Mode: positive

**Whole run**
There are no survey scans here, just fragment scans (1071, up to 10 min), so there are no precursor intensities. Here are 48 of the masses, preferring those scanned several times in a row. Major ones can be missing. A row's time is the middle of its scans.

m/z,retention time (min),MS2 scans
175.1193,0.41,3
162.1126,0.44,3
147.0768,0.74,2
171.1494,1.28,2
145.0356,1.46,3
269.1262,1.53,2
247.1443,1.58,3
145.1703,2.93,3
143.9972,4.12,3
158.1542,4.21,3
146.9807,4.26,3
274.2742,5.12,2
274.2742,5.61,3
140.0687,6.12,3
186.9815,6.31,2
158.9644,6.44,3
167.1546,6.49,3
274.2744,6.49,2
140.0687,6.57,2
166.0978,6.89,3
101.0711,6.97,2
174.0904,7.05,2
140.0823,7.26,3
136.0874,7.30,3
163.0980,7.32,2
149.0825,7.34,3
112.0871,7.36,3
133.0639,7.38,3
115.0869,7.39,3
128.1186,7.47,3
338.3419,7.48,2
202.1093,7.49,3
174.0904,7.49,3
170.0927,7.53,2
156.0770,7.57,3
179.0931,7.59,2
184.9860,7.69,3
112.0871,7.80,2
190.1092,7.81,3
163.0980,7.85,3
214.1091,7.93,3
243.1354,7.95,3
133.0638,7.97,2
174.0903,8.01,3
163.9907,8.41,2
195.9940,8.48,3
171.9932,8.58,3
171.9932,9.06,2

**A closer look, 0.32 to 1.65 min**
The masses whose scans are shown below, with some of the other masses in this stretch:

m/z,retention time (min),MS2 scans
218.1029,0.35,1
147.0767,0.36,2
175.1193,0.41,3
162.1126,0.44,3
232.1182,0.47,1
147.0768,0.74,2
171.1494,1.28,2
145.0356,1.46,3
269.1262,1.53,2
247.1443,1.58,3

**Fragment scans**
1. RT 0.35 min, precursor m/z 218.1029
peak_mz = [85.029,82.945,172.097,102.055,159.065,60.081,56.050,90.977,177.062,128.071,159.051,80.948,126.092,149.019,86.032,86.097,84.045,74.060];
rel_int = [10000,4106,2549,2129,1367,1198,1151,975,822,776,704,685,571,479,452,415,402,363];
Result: Likely formula C9H15NO5 ([M+H]+, ion C9H16NO5+).
Peak formulas, by exact mass:
- m/z 56.050 C3H6N+ loss of C6H10O5
- m/z 60.081 C3H10N+ loss of C6H6O5
- m/z 84.045 C4H6NO+ loss of C5H10O4
- m/z 85.029 C4H5O2+ loss of C5H11NO3
- m/z 86.097 C5H12N+ loss of C4H4O5
- m/z 102.055 C4H8NO2+ loss of C5H8O3
- m/z 126.092 C7H12NO+ loss of C2H4O4
- m/z 128.071 C6H10NO2+ loss of C3H6O3
- m/z 159.065 C7H11O4+ loss of C2H5NO
- m/z 172.097 C8H14NO3+ loss of CH2O2
Structure candidates for C9H15NO5 [M+H]+, most likely first:
- (3-carboxy-2-oxaldehydoyloxypropyl)-trimethylazanium, C[N+](C)(C)CC(CC(=O)[O-])OC(=O)C=O, p=0.15
- something else, p=0.85

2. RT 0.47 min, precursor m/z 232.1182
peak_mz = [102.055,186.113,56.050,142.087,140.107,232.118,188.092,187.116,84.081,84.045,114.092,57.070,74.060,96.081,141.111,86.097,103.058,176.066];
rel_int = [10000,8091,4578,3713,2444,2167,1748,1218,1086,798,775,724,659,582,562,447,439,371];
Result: Likely formula C10H17NO5 ([M+H]+, ion C10H18NO5+).
Peak formulas, by exact mass:
- m/z 56.050 C3H6N+ loss of C7H12O5
- m/z 57.070 C4H9+ loss of C6H9NO5
- m/z 74.060 C3H8NO+ loss of C7H10O4
- m/z 84.045 C4H6NO+ loss of C6H12O4
- m/z 84.081 C5H10N+ loss of C5H8O5
- m/z 86.097 C5H12N+ loss of C5H6O5
- m/z 96.081 C6H10N+ loss of C4H8O5
- m/z 102.055 C4H8NO2+ loss of C6H10O3
- m/z 114.092 C6H12NO+ loss of C4H6O4
- m/z 140.107 C8H14NO+ loss of C2H4O4
- m/z 142.087 C7H12NO2+ loss of C3H6O3
- m/z 186.113 C9H16NO3+ loss of CH2O2
- m/z 188.092 C8H14NO4+ loss of C2H4O
- m/z 232.118 C10H18NO5+ (precursor)

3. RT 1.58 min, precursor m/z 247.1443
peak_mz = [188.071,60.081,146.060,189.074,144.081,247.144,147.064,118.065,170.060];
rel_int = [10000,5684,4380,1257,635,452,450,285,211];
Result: [M+H]+ of Hypaphorine (C14H18N2O2); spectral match. C[N+](C)(C)C(Cc1c[nH]c2ccccc12)C(=O)[O-].
Peak formulas, by exact mass:
- m/z 60.081 C3H10N+ protonated trimethylamine
- m/z 118.065 C8H8N+ loss of C6H11NO2
- m/z 144.081 C10H10N+ loss of C4H9NO2
- m/z 146.060 C9H8NO+ loss of C5H11NO
- m/z 170.060 C11H8NO+
- m/z 188.071 C11H10NO2+ loss of C3H9N
- m/z 247.144 C14H19N2O2+ (precursor)

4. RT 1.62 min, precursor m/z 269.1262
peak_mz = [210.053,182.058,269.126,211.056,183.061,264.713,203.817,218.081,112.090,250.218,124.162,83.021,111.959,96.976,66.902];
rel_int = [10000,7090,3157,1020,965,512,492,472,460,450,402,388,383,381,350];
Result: Comes out with scan 3, and the two masses fit one molecule, C14H18N2O2, as [M+H]+ there and [M+Na]+ here. That would make the ion C14H18N2NaO2+.
Peak formulas, by exact mass:
- m/z 182.058 C10H9NNaO+ loss of C4H9NO
- m/z 210.053 C11H9NNaO2+ loss of C3H9N
- m/z 269.126 C14H18N2NaO2+ (precursor)

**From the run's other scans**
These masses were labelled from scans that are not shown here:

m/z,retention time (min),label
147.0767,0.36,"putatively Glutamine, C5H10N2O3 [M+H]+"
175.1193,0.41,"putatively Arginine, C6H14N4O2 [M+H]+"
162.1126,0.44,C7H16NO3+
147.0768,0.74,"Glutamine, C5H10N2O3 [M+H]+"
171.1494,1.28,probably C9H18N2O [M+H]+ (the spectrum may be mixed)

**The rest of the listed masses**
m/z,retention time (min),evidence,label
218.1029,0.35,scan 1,probably C9H15NO5 [M+H]+
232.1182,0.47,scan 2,probably C10H17NO5 [M+H]+
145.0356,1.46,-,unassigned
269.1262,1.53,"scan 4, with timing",probably [M+Na]+ of the molecule that gives 247.1443 (putatively Hypaphorine)
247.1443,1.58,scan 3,"putatively Hypaphorine, C14H18N2O2 [M+H]+"

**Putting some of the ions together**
- At 1.58 min, 2 masses probably come from one molecule, putatively Hypaphorine (C14H18N2O2): 247.1443 [M+H]+ and 269.1262 [M+Na]+.